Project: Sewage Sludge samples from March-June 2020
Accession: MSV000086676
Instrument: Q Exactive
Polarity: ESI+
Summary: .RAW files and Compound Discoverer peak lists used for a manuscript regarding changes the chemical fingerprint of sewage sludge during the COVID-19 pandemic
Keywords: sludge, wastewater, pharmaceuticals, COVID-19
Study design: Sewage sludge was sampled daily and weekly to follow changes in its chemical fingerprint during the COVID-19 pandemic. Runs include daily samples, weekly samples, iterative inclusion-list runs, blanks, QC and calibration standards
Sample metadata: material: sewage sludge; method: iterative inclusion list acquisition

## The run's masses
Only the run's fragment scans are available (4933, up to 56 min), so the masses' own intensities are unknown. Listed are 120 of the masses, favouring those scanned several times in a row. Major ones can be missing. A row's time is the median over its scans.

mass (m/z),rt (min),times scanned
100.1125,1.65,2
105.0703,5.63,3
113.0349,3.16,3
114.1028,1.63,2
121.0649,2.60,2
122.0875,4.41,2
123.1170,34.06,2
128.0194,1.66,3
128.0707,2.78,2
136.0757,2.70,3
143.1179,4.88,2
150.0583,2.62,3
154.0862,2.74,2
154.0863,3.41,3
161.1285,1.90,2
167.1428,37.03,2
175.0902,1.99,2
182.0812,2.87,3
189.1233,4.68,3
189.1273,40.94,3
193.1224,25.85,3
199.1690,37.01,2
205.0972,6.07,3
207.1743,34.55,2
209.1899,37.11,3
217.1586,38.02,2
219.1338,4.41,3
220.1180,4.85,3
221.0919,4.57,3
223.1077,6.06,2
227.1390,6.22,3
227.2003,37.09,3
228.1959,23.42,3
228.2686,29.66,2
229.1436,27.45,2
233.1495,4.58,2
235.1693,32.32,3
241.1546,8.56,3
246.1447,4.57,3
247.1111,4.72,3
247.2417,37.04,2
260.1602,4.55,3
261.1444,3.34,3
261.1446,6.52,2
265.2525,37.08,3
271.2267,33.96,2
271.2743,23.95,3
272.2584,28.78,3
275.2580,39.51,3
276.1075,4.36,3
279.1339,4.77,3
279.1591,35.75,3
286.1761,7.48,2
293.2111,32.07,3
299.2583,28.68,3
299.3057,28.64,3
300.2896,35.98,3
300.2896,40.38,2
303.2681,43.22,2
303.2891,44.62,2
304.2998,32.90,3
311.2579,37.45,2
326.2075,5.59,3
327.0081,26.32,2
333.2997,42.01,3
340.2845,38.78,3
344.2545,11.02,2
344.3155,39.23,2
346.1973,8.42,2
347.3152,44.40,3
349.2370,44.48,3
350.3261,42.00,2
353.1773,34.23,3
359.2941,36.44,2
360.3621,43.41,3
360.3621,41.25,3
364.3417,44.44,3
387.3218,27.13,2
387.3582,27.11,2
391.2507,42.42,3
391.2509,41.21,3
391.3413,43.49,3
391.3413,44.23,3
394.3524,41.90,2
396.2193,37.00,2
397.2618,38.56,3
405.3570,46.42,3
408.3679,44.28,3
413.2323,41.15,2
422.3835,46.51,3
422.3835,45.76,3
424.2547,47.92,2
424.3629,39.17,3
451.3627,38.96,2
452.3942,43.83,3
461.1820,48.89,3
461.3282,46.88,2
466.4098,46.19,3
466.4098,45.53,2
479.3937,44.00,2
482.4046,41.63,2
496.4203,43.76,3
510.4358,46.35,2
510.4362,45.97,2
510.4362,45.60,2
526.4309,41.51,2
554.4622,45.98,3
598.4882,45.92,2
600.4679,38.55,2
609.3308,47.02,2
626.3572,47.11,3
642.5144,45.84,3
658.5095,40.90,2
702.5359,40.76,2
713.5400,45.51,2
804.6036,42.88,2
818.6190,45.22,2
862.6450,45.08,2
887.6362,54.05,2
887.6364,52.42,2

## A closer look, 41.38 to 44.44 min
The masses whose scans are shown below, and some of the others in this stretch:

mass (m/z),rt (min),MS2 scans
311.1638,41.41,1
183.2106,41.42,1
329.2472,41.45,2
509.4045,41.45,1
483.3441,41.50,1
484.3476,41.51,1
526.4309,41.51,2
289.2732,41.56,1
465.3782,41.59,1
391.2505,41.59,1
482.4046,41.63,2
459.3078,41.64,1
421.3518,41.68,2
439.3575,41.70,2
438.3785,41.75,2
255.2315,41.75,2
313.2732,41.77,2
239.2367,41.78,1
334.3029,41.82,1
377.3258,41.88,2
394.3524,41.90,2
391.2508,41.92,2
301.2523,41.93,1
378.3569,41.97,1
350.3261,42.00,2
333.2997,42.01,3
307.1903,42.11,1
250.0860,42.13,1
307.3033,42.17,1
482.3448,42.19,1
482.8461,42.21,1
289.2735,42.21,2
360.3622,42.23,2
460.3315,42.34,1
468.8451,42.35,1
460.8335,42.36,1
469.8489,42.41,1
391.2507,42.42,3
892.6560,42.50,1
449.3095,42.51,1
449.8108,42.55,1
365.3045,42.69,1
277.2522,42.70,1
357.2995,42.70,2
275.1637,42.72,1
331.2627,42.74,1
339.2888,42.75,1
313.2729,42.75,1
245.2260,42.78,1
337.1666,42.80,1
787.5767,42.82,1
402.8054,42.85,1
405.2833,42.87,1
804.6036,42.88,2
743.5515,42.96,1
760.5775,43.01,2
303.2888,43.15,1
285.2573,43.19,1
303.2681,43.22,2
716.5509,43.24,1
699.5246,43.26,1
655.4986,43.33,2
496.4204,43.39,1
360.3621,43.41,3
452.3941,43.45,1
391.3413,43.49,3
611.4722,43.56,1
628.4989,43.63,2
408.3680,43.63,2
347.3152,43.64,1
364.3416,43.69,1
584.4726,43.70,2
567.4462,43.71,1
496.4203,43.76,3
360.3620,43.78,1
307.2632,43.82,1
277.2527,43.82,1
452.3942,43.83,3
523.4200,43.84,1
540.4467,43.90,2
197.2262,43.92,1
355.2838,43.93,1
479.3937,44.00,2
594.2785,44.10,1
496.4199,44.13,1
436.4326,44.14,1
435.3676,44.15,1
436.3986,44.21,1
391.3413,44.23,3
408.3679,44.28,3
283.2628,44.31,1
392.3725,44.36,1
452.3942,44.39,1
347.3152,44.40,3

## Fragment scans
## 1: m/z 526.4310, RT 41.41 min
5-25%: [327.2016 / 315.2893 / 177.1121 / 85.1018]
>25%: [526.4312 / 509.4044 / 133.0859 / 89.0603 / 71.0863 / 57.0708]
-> [M+NH4]+ of C27H56O8; a weak lead is CCCCCCCCCCCCCOCCOCCOCCOCCOCCOCCOCCO or something close to it.
Annotated peaks: m/z 57.0708 C4H9+; m/z 71.0863 C5H11+; m/z 85.1018 C6H13+; m/z 327.2016 C14H31O8+; m/z 526.4312 C27H60NO8+ precursor

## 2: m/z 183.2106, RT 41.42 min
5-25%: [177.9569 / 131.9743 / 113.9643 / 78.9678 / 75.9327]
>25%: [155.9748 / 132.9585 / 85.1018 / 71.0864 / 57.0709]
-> Composition C13H27+; not identified further.
Annotated peaks: m/z 57.0709 C4H9+; m/z 71.0864 C5H11+; m/z 85.1018 C6H13+

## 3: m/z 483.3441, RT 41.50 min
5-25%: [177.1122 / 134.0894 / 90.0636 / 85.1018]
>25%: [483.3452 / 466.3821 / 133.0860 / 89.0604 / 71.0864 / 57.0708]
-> Ion C29H48NaO4+, likely [M+Na]+ of C29H48O4; structure open. Another ion of the same compound would help confirm this.
Annotated peaks: m/z 57.0708 C4H9+; m/z 71.0864 C5H11+; m/z 85.1018 C6H13+; m/z 483.3452 C29H48NaO4+ precursor

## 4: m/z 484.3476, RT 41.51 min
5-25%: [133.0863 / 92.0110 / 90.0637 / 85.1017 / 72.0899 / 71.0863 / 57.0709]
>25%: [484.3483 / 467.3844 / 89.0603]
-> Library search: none. Formula: undetermined. Fragments with one fitting formula: 133.0863 C6H13O3+, 89.0603 C4H9O2+, 85.1017 C6H13+.

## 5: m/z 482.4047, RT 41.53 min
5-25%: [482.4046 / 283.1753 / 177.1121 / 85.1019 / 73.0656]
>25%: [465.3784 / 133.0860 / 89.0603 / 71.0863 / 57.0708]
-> Tentative composition C25H56NO7+. Another ion of the same compound would help confirm this.
Annotated peaks: m/z 57.0708 C4H9+; m/z 71.0863 C5H11+; m/z 73.0656 C4H9O+; m/z 85.1019 C6H13+; m/z 283.1753 C12H27O7+; m/z 482.4046 C25H56NO7+ precursor

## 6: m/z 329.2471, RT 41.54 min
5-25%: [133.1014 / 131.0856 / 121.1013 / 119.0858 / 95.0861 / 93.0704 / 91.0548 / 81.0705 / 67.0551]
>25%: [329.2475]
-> Composition C22H33O2+; not identified further.
Annotated peaks: m/z 67.0551 C5H7+; m/z 81.0705 C6H9+; m/z 91.0548 C7H7+; m/z 93.0704 C7H9+; m/z 95.0861 C7H11+; m/z 119.0858 C9H11+; m/z 121.1013 C9H13+; m/z 131.0856 C10H11+; m/z 133.1014 C10H13+; m/z 329.2475 C22H33O2+ precursor

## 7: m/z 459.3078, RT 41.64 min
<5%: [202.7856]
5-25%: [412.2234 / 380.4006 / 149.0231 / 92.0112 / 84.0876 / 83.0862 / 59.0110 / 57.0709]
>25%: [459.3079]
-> Composition C23H48KO6+; not identified further. Another ion of the same compound would help confirm this.

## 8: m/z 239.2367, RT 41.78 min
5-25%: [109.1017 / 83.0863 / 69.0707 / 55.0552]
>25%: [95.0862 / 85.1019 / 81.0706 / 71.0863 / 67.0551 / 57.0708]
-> Composition C16H31O+; not identified further. Class: Fatty Acyls.
Annotated peaks: m/z 55.0552 C4H7+; m/z 57.0708 C4H9+; m/z 67.0551 C5H7+; m/z 69.0707 C5H9+; m/z 71.0863 C5H11+; m/z 81.0706 C6H9+; m/z 83.0863 C6H11+; m/z 85.1019 C6H13+; m/z 95.0862 C7H11+; m/z 109.1017 C8H13+

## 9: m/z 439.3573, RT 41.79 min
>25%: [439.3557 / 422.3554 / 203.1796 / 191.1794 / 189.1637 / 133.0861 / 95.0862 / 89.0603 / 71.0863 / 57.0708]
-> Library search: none. Formula: undetermined. Fragments with one fitting formula: 133.0861 C6H13O3+, 95.0862 C7H11+, 89.0603 C4H9O2+.

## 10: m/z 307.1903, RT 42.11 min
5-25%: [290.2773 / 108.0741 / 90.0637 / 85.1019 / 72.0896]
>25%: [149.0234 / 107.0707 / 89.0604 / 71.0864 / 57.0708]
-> [M+H]+ of C18H26O4; a weak lead is 2-O-(3-methylbutyl) 1-O-pentyl benzene-1,2-dicarboxylate, CCCCCOC(=O)c1ccccc1C(=O)OCCC(C)C or something close to it.
Annotated peaks: m/z 57.0708 C4H9+; m/z 71.0864 C5H11+; m/z 85.1019 C6H13+; m/z 107.0707 C4H11O3+; m/z 149.0234 C8H5O3+

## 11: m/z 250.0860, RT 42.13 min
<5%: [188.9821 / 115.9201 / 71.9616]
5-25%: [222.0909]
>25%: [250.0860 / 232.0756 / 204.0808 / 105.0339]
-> Tentatively 2-Cyano-3,3-diphenylacrylic acid, N#CC(C(=O)O)=C(c1ccccc1)c1ccccc1 (C16H11NO2, [M+H]+).

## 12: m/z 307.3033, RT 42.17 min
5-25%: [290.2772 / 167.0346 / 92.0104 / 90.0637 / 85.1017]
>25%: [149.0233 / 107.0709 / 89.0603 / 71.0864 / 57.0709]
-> Ion C17H40NO3+, likely [M+NH4]+ of C17H36O3; structure open. The selected precursor is its M+1 isotope peak.

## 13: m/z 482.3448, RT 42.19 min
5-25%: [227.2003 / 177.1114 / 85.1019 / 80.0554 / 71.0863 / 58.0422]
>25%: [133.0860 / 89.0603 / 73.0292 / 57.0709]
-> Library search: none. Formula: undetermined. Fragments with one fitting formula: 133.0860 C6H13O3+, 89.0603 C4H9O2+, 85.1019 C6H13+, 73.0292 C3H5O2+.

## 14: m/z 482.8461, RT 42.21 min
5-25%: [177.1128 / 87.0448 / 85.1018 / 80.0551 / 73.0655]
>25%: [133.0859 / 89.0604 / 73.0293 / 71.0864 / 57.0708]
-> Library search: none. Formula: undetermined. Fragments with one fitting formula: 89.0604 C4H9O2+, 87.0448 C4H7O2+, 85.1018 C6H13+, 73.0655 C4H9O+.

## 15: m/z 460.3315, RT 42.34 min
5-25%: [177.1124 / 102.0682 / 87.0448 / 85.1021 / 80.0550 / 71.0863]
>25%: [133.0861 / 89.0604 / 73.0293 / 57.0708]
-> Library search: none. Formula: undetermined. Fragments with one fitting formula: 133.0861 C6H13O3+, 89.0604 C4H9O2+, 87.0448 C4H7O2+, 71.0863 C5H11+.

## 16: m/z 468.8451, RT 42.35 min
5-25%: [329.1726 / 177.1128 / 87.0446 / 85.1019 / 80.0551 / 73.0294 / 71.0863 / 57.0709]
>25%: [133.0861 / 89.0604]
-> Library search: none. Formula: undetermined. Fragments with one fitting formula: 133.0861 C6H13O3+, 89.0604 C4H9O2+, 87.0446 C4H7O2+, 85.1019 C6H13+.

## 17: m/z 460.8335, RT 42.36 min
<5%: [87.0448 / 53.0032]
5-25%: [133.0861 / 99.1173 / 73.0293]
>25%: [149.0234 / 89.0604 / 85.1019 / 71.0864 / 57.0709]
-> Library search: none. Formula: undetermined. Fragments with one fitting formula: 133.0861 C6H13O3+, 99.1173 C7H15+, 89.0604 C4H9O2+, 85.1019 C6H13+.

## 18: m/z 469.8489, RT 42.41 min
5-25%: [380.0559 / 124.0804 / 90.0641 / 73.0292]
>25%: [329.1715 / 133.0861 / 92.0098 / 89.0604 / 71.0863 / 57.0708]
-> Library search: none. Formula: undetermined. Fragments with one fitting formula: 133.0861 C6H13O3+, 89.0604 C4H9O2+, 73.0292 C3H5O2+, 71.0863 C5H11+.

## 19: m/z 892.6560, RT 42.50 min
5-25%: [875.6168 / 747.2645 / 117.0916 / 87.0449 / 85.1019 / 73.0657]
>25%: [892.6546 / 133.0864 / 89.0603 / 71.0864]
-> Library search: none. Formula: undetermined. Fragments with one fitting formula: 133.0864 C6H13O3+, 117.0916 C6H13O2+, 89.0603 C4H9O2+, 87.0449 C4H7O2+, 85.1019 C6H13+.

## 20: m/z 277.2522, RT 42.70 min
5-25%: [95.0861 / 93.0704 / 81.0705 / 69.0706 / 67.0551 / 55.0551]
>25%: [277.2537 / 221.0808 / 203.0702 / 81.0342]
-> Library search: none. Formula: undetermined. Fragments with one fitting formula: 95.0861 C7H11+, 93.0704 C7H9+, 81.0705 C6H9+, 81.0342 C5H5O+, 69.0706 C5H9+.

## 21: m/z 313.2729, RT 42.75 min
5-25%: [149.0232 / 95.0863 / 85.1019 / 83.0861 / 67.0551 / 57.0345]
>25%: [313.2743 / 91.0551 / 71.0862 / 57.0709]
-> Probably MG 16:0, C19H38O4, as [M+H-H2O]+.
Annotated peaks: m/z 57.0345 C3H5O+; m/z 57.0709 C4H9+; m/z 67.0551 C5H7+; m/z 71.0862 C5H11+; m/z 83.0861 C6H11+; m/z 85.1019 C6H13+; m/z 91.0551 C7H7+; m/z 95.0863 C7H11+; m/z 313.2743 C19H37O3+ precursor

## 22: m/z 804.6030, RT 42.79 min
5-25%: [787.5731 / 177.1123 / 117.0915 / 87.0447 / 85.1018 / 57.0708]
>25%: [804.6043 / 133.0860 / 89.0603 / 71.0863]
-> [M+NH4]+ of C40H82O14; a weak lead is CCCCCCCCCCCCCCOCCOCCOCCOCCOCCOCCOCCOCCOCCOCCOCCOCCOCCO or something close to it.
Annotated peaks: m/z 57.0708 C4H9+; m/z 71.0863 C5H11+; m/z 85.1018 C6H13+; m/z 87.0447 C4H7O2+; m/z 89.0603 C4H9O2+; m/z 117.0915 C6H13O2+; m/z 133.0860 C6H13O3+; m/z 177.1123 C8H17O4+; m/z 804.6043 C40H86NO14+ precursor

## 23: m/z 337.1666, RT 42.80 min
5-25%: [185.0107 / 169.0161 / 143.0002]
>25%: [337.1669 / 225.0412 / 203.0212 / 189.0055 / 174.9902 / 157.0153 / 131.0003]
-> Likely metal adduct ion.

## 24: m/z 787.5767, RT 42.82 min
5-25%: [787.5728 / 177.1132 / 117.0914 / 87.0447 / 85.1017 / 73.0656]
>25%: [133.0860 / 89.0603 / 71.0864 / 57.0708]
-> Appears at about the same time as scan 22, and the two masses fit one molecule, C40H82O14, as [M+NH4]+ there and [M+H]+ here. [M+H]+ of C40H82O14; a weak lead is CCCCCCCCCCCCCCOCCOCCOCCOCCOCCOCCOCCOCCOCCOCCOCCOCCOCCO or something close to it.
Candidates for C40H82O14 [M+H]+, with the chance of each: CCCCCCCCCCCCCCOCCOCCOCCOCCOCCOCCOCCOCCOCCOCCOCCOCCOCCO: 41%; none of these: 59%
Annotated peaks: m/z 57.0708 C4H9+; m/z 71.0864 C5H11+; m/z 73.0656 C4H9O+; m/z 85.1017 C6H13+; m/z 87.0447 C4H7O2+; m/z 89.0603 C4H9O2+; m/z 117.0914 C6H13O2+; m/z 133.0860 C6H13O3+; m/z 177.1132 C8H17O4+; m/z 787.5728 C40H83O14+ precursor

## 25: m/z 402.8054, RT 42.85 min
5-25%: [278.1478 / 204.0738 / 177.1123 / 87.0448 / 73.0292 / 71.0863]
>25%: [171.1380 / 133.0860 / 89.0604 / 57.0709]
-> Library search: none. Formula: undetermined. Fragments with one fitting formula: 133.0860 C6H13O3+, 89.0604 C4H9O2+, 87.0448 C4H7O2+, 71.0863 C5H11+.

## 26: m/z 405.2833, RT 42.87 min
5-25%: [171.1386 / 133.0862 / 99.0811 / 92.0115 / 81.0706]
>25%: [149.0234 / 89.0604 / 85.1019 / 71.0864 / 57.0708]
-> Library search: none. Formula: undetermined. Fragments with one fitting formula: 171.1386 C10H19O2+, 149.0234 C8H5O3+, 133.0862 C6H13O3+, 99.0811 C6H11O+, 89.0604 C4H9O2+, 85.1019 C6H13+, 81.0706 C6H9+.

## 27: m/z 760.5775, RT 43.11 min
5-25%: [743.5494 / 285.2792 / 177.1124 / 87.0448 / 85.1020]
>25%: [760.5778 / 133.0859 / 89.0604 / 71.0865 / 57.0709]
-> [M+NH4]+ of C38H78O13; a weak lead is CCCCCCCCCCCCCCOCCOCCOCCOCCOCCOCCOCCOCCOCCOCCOCCOCCO or something close to it.
Annotated peaks: m/z 57.0709 C4H9+; m/z 71.0865 C5H11+; m/z 85.1020 C6H13+; m/z 87.0448 C4H7O2+; m/z 89.0604 C4H9O2+; m/z 133.0859 C6H13O3+; m/z 177.1124 C8H17O4+; m/z 285.2792 C18H37O2+; m/z 760.5778 C38H82NO13+ precursor

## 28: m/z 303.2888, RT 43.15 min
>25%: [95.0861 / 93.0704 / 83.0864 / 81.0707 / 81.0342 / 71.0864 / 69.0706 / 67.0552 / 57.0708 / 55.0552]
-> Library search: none. Candidate ion formulas, none certain: C18H39O3+, score 0.45. Fragments with one fitting formula: 95.0861 C7H11+, 93.0704 C7H9+, 81.0707 C6H9+, 81.0342 C5H5O+, 69.0706 C5H9+.

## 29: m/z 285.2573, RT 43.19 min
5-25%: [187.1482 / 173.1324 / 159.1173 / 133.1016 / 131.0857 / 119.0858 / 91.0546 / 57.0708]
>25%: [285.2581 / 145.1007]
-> Composition C21H33+; not identified further.
Annotated peaks: m/z 57.0708 C4H9+; m/z 91.0546 C7H7+; m/z 119.0858 C9H11+; m/z 131.0857 C10H11+; m/z 133.1016 C10H13+; m/z 159.1173 C12H15+; m/z 173.1324 C13H17+; m/z 187.1482 C14H19+; m/z 285.2581 C21H33+ precursor

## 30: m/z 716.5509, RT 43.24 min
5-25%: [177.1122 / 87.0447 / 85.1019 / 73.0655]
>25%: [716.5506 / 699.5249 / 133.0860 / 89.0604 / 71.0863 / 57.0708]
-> [M+NH4]+ of C36H74O12; a weak lead is CCCCCCCCCCCCCCOCCOCCOCCOCCOCCOCCOCCOCCOCCOCCOCCO or something close to it.
Annotated peaks: m/z 57.0708 C4H9+; m/z 71.0863 C5H11+; m/z 73.0655 C4H9O+; m/z 85.1019 C6H13+; m/z 87.0447 C4H7O2+; m/z 89.0604 C4H9O2+; m/z 133.0860 C6H13O3+; m/z 177.1122 C8H17O4+; m/z 716.5506 C36H78NO12+ precursor

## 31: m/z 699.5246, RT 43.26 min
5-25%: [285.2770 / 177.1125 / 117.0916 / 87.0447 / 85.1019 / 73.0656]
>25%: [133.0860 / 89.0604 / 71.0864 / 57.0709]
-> Appears at about the same time as scan 30, and together they fit one molecule, C36H74O12, as [M+NH4]+ there and [M+H]+ here. [M+H]+ of C36H74O12; a weak lead is CCCCCCCCCCCCCCOCCOCCOCCOCCOCCOCCOCCOCCOCCOCCOCCO or something close to it.
Annotated peaks: m/z 57.0709 C4H9+; m/z 71.0864 C5H11+; m/z 73.0656 C4H9O+; m/z 85.1019 C6H13+; m/z 87.0447 C4H7O2+; m/z 89.0604 C4H9O2+; m/z 117.0916 C6H13O2+; m/z 133.0860 C6H13O3+; m/z 177.1125 C8H17O4+

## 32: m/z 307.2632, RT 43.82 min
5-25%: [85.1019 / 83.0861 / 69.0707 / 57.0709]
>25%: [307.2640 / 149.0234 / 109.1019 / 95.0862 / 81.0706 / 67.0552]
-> Composition C20H35O2+; not identified further.
Annotated peaks: m/z 57.0709 C4H9+; m/z 67.0552 C5H7+; m/z 69.0707 C5H9+; m/z 81.0706 C6H9+; m/z 83.0861 C6H11+; m/z 85.1019 C6H13+; m/z 95.0862 C7H11+; m/z 109.1019 C8H13+; m/z 307.2640 C20H35O2+ precursor

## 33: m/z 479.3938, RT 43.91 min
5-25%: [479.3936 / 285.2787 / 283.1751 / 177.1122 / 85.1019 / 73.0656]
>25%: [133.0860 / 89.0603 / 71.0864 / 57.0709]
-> [M+H]+ of C26H54O7; a weak lead is 3,6,9,12,15,18-Hexaoxadotriacontan-1-ol, CCCCCCCCCCCCCCOCCOCCOCCOCCOCCOCCO or something close to it.
Annotated peaks: m/z 57.0709 C4H9+; m/z 71.0864 C5H11+; m/z 73.0656 C4H9O+; m/z 85.1019 C6H13+; m/z 479.3936 C26H55O7+ precursor

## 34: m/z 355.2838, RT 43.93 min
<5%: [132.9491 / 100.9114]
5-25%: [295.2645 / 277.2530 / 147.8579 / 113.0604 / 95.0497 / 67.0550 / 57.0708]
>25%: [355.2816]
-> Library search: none. Candidate ion formulas, none certain: C21H39O4+, score 0.71. If right, neutral C21H38O4, [M+H]+. Under C21H39O4+: fragment formulas: 295.2645 C19H35O2+, 277.2530 C19H33O+, 113.0604 C6H9O2+, 95.0497 C6H7O+, 67.0550 C5H7+, 57.0708 C4H9+. Precursor loses C2H4O2 to 295.2645.

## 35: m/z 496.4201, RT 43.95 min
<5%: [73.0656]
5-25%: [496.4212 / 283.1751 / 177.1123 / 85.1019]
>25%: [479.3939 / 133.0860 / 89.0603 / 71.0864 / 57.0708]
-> [M+NH4]+ of C26H54O7; a weak lead is 3,6,9,12,15,18-Hexaoxadotriacontan-1-ol, CCCCCCCCCCCCCCOCCOCCOCCOCCOCCOCCO or something close to it. Class: Organooxygen compounds.
Annotated peaks: m/z 57.0708 C4H9+; m/z 71.0864 C5H11+; m/z 73.0656 C4H9O+; m/z 85.1019 C6H13+; m/z 496.4212 C26H58NO7+ precursor

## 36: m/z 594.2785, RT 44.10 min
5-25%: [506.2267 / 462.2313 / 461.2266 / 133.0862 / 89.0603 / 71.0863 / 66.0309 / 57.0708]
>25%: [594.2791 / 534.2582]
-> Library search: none. Formula: undetermined. Fragments with one fitting formula: 133.0862 C6H13O3+, 89.0603 C4H9O2+, 71.0863 C5H11+.

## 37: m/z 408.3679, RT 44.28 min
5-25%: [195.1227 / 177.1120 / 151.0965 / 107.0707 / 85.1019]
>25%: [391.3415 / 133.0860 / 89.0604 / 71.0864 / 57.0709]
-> [M+NH4]+ of C22H46O5; a weak lead is 2-[2-[2-(2-tetradecoxyethoxy)ethoxy]ethoxy]ethanol, CCCCCCCCCCCCCCOCCOCCOCCOCCO or something close to it.
Annotated peaks: m/z 57.0709 C4H9+; m/z 71.0864 C5H11+; m/z 85.1019 C6H13+; m/z 107.0707 C4H11O3+; m/z 151.0965 C6H15O4+; m/z 195.1227 C8H19O5+

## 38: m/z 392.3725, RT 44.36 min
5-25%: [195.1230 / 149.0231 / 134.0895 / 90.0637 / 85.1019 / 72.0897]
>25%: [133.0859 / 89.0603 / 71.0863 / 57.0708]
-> [M+NH4]+ of C22H46O4; a weak lead is 2-[2-(2-hexadecoxyethoxy)ethoxy]ethanol, CCCCCCCCCCCCCCCCOCCOCCOCCO or something close to it.
Candidates for C22H46O4 [M+NH4]+, with the chance of each: 2-[2-(2-hexadecoxyethoxy)ethoxy]ethanol, CCCCCCCCCCCCCCCCOCCOCCOCCO: 40%; none of these: 60%
Annotated peaks: m/z 57.0708 C4H9+; m/z 71.0863 C5H11+; m/z 85.1019 C6H13+

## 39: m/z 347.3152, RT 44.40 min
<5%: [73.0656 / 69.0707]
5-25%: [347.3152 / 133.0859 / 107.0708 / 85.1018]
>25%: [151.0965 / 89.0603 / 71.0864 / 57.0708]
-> [M+H]+ of C20H42O4; a weak lead is 2-[2-(2-tetradecoxyethoxy)ethoxy]ethanol, CCCCCCCCCCCCCCOCCOCCOCCO or something close to it.
Annotated peaks: m/z 57.0708 C4H9+; m/z 71.0864 C5H11+; m/z 85.1018 C6H13+; m/z 107.0708 C4H11O3+; m/z 151.0965 C6H15O4+; m/z 347.3152 C20H43O4+ precursor

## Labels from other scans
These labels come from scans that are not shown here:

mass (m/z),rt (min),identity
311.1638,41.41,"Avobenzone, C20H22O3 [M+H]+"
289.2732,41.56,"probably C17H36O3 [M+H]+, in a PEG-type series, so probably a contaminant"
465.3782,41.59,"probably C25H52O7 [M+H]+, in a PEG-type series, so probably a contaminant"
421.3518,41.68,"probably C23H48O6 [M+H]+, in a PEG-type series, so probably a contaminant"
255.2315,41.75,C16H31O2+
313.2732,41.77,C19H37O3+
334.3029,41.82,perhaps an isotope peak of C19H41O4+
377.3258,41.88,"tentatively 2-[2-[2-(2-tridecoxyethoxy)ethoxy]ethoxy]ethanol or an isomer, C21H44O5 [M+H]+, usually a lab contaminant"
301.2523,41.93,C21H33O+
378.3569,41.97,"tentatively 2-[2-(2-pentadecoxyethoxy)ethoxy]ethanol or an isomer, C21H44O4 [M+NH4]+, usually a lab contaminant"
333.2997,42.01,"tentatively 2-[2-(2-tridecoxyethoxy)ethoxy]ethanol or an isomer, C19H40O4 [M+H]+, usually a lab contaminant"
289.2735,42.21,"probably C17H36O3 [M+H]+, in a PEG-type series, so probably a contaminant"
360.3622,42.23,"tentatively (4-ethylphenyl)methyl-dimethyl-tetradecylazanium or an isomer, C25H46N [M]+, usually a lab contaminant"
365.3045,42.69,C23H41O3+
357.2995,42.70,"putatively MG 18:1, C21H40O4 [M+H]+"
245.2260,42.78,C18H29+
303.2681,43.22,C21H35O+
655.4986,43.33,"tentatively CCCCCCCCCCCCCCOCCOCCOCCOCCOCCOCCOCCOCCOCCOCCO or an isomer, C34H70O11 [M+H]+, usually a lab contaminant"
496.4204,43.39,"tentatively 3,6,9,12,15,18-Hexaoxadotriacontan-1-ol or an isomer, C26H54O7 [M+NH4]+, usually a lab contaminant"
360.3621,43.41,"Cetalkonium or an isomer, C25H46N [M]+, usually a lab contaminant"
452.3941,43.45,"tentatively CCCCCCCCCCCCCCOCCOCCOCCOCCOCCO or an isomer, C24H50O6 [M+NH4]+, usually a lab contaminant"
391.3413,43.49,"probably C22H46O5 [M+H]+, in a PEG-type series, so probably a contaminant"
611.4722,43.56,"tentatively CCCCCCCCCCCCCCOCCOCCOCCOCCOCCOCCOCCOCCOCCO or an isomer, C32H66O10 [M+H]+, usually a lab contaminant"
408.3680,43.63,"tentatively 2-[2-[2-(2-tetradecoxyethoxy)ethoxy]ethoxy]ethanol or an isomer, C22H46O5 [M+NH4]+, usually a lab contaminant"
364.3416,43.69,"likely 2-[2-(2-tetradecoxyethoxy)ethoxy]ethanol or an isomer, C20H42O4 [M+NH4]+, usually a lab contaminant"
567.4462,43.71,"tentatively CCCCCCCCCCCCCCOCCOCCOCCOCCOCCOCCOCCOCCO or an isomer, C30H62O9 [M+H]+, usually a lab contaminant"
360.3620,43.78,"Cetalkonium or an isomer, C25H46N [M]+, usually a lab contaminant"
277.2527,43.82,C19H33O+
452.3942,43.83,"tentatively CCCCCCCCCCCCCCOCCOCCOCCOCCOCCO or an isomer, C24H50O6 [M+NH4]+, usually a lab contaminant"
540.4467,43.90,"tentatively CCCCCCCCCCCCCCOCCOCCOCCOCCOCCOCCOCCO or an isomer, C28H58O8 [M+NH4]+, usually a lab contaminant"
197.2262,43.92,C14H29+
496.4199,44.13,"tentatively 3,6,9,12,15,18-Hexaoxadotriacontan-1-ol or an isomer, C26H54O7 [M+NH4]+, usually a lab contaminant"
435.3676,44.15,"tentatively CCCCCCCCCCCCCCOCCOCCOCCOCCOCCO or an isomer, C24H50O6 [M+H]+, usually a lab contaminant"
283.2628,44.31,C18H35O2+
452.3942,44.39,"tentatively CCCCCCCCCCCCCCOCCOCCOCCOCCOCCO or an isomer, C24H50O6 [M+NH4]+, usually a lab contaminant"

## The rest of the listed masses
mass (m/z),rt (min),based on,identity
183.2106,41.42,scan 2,C13H27+
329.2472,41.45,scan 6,C22H33O2+
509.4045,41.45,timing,"probably [M+H]+ of the molecule that gives 526.4309 (tentatively CCCCCCCCCCCCCOCCOCCOCCOCCOCCOCCOCCO or an isomer), usually a lab contaminant"
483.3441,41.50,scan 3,probably C29H48O4 [M+Na]+
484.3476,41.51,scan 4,unknown
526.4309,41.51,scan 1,"tentatively CCCCCCCCCCCCCOCCOCCOCCOCCOCCOCCOCCO or an isomer, C27H56O8 [M+NH4]+, usually a lab contaminant"
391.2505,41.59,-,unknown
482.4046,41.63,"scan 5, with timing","probably [M+NH4]+ of the molecule that gives 465.3782 (C25H52O7), in a PEG-type series, so probably a contaminant"
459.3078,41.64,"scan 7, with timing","probably [M+K]+ of the molecule that gives 421.3518 (C23H48O6), in a PEG-type series, so probably a contaminant"
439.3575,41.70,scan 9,unknown
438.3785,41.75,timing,"probably [M+NH4]+ of the molecule that gives 421.3518 (C23H48O6), in a PEG-type series, so probably a contaminant"
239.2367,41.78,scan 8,C16H31O+
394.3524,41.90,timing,"probably [M+NH4]+ of the molecule that gives 377.3258 (C21H44O5), usually a lab contaminant"
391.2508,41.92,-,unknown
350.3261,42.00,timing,"probably [M+NH4]+ of the molecule that gives 333.2997 (tentatively 2-[2-(2-tridecoxyethoxy)ethoxy]ethanol or an isomer), usually a lab contaminant"
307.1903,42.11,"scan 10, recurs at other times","tentatively 2-O-(3-methylbutyl) 1-O-pentyl benzene-1,2-dicarboxylate or an isomer, C18H26O4 [M+H]+, usually a lab contaminant (perhaps background, or a peak's tail)"
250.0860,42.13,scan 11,"tentatively 2-Cyano-3,3-diphenylacrylic acid, C16H11NO2 [M+H]+"
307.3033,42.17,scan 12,perhaps an isotope peak of C17H40NO3+
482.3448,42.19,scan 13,unknown
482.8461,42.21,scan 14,unknown
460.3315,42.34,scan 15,unknown
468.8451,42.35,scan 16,unknown
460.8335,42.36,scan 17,unknown
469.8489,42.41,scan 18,unknown
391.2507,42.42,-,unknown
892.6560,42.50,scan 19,unknown
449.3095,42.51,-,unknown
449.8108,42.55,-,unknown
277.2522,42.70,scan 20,unknown
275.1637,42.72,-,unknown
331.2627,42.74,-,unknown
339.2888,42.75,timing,probably [M+H-H2O]+ of the molecule that gives 357.2995 (putatively MG 18:1)
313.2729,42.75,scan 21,"likely MG 16:0, C19H38O4 [M+H-H2O]+"
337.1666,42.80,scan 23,probably a metal adduct ion
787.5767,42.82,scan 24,"tentatively CCCCCCCCCCCCCCOCCOCCOCCOCCOCCOCCOCCOCCOCCOCCOCCOCCOCCO or an isomer, C40H82O14 [M+H]+, usually a lab contaminant"
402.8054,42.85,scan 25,unknown
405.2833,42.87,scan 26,unknown
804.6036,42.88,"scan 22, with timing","probably [M+NH4]+ of the molecule that gives 787.5767 (C40H82O14), usually a lab contaminant"
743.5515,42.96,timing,"probably [M+H]+ of the molecule that gives 760.5775 (C38H78O13), usually a lab contaminant"
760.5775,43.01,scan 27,"tentatively CCCCCCCCCCCCCCOCCOCCOCCOCCOCCOCCOCCOCCOCCOCCOCCOCCO or an isomer, C38H78O13 [M+NH4]+, usually a lab contaminant"
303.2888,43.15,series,"likely a PEG-type polymer or detergent, in a series 44.026 Da apart in neutral mass"
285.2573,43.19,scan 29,C21H33+
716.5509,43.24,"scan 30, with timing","probably [M+NH4]+ of the molecule that gives 699.5246 (C36H74O12), usually a lab contaminant"
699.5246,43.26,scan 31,"tentatively CCCCCCCCCCCCCCOCCOCCOCCOCCOCCOCCOCCOCCOCCOCCOCCO or an isomer, C36H74O12 [M+H]+, usually a lab contaminant"
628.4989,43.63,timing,"probably [M+NH4]+ of the molecule that gives 611.4722 (tentatively CCCCCCCCCCCCCCOCCOCCOCCOCCOCCOCCOCCOCCOCCO or an isomer), usually a lab contaminant"
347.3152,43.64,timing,"probably [M+H]+ of the molecule that gives 364.3416 (likely 2-[2-(2-tetradecoxyethoxy)ethoxy]ethanol or an isomer), usually a lab contaminant"
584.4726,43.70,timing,"probably [M+NH4]+ of the molecule that gives 567.4462 (tentatively CCCCCCCCCCCCCCOCCOCCOCCOCCOCCOCCOCCOCCO or an isomer), usually a lab contaminant"
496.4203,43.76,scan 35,"tentatively 3,6,9,12,15,18-Hexaoxadotriacontan-1-ol or an isomer, C26H54O7 [M+NH4]+, usually a lab contaminant"
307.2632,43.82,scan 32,C20H35O2+
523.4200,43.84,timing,"probably [M+H]+ of the molecule that gives 540.4467 (tentatively CCCCCCCCCCCCCCOCCOCCOCCOCCOCCOCCOCCO or an isomer), usually a lab contaminant"
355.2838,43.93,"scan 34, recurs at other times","unknown (perhaps background, or a peak's tail)"
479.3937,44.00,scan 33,"tentatively 3,6,9,12,15,18-Hexaoxadotriacontan-1-ol or an isomer, C26H54O7 [M+H]+, usually a lab contaminant"
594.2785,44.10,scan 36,unknown
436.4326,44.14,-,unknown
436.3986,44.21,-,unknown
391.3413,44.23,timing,"probably [M+H]+ of the molecule that gives 408.3679 (C22H46O5), usually a lab contaminant"
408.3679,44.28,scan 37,"tentatively 2-[2-[2-(2-tetradecoxyethoxy)ethoxy]ethoxy]ethanol or an isomer, C22H46O5 [M+NH4]+, usually a lab contaminant"
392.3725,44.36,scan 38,"tentatively 2-[2-(2-hexadecoxyethoxy)ethoxy]ethanol or an isomer, C22H46O4 [M+NH4]+, usually a lab contaminant"
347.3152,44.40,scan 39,"tentatively 2-[2-(2-tetradecoxyethoxy)ethoxy]ethanol or an isomer, C20H42O4 [M+H]+, usually a lab contaminant"

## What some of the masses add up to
- At 41.51 min, 2 masses probably come from one molecule, tentatively CCCCCCCCCCCCCOCCOCCOCCOCCOCCOCCOCCO or an isomer (C27H56O8), usually a lab contaminant: 526.4309 [M+NH4]+ and 509.4045 [M+H]+.
- At 41.59 min, 2 masses probably come from one molecule, C25H52O7, in a PEG-type series, so probably a contaminant: 465.3782 [M+H]+ and 482.4046 [M+NH4]+.
- At 41.68 min, 3 masses probably come from one molecule, C23H48O6, in a PEG-type series, so probably a contaminant: 421.3518 [M+H]+, 438.3785 [M+NH4]+ and 459.3078 [M+K]+.
- At 41.88 min, 2 masses probably come from one molecule, tentatively 2-[2-[2-(2-tridecoxyethoxy)ethoxy]ethoxy]ethanol or an isomer (C21H44O5), usually a lab contaminant: 377.3258 [M+H]+ and 394.3524 [M+NH4]+.
- At 42.01 min, 2 masses probably come from one molecule, tentatively 2-[2-(2-tridecoxyethoxy)ethoxy]ethanol or an isomer (C19H40O4), usually a lab contaminant: 333.2997 [M+H]+ and 350.3261 [M+NH4]+.
- At 42.70 min, 2 masses probably come from one molecule, putatively MG 18:1 (C21H40O4): 357.2995 [M+H]+ and 339.2888 [M+H-H2O]+.
- At 42.82 min, 2 masses probably come from one molecule, tentatively CCCCCCCCCCCCCCOCCOCCOCCOCCOCCOCCOCCOCCOCCOCCOCCOCCOCCO or an isomer (C40H82O14), usually a lab contaminant: 787.5767 [M+H]+ and 804.6036 [M+NH4]+.
- At 43.01 min, 2 masses probably come from one molecule, tentatively CCCCCCCCCCCCCCOCCOCCOCCOCCOCCOCCOCCOCCOCCOCCOCCOCCO or an isomer (C38H78O13), usually a lab contaminant: 760.5775 [M+NH4]+ and 743.5515 [M+H]+.
- At 43.26 min, 2 masses probably come from one molecule, tentatively CCCCCCCCCCCCCCOCCOCCOCCOCCOCCOCCOCCOCCOCCOCCOCCO or an isomer (C36H74O12), usually a lab contaminant: 699.5246 [M+H]+ and 716.5509 [M+NH4]+.
- At 43.56 min, 2 masses probably come from one molecule, tentatively CCCCCCCCCCCCCCOCCOCCOCCOCCOCCOCCOCCOCCOCCO or an isomer (C32H66O10), usually a lab contaminant: 611.4722 [M+H]+ and 628.4989 [M+NH4]+.
- At 43.69 min, 2 masses probably come from one molecule, likely 2-[2-(2-tetradecoxyethoxy)ethoxy]ethanol or an isomer (C20H42O4), usually a lab contaminant: 364.3416 [M+NH4]+ and 347.3152 [M+H]+.
- At 43.71 min, 2 masses probably come from one molecule, tentatively CCCCCCCCCCCCCCOCCOCCOCCOCCOCCOCCOCCOCCO or an isomer (C30H62O9), usually a lab contaminant: 567.4462 [M+H]+ and 584.4726 [M+NH4]+.
- At 43.90 min, 2 masses probably come from one molecule, tentatively CCCCCCCCCCCCCCOCCOCCOCCOCCOCCOCCOCCO or an isomer (C28H58O8), usually a lab contaminant: 540.4467 [M+NH4]+ and 523.4200 [M+H]+.
- At 44.28 min, 2 masses probably come from one molecule, tentatively 2-[2-[2-(2-tetradecoxyethoxy)ethoxy]ethoxy]ethanol or an isomer (C22H46O5), usually a lab contaminant: 408.3679 [M+NH4]+ and 391.3413 [M+H]+.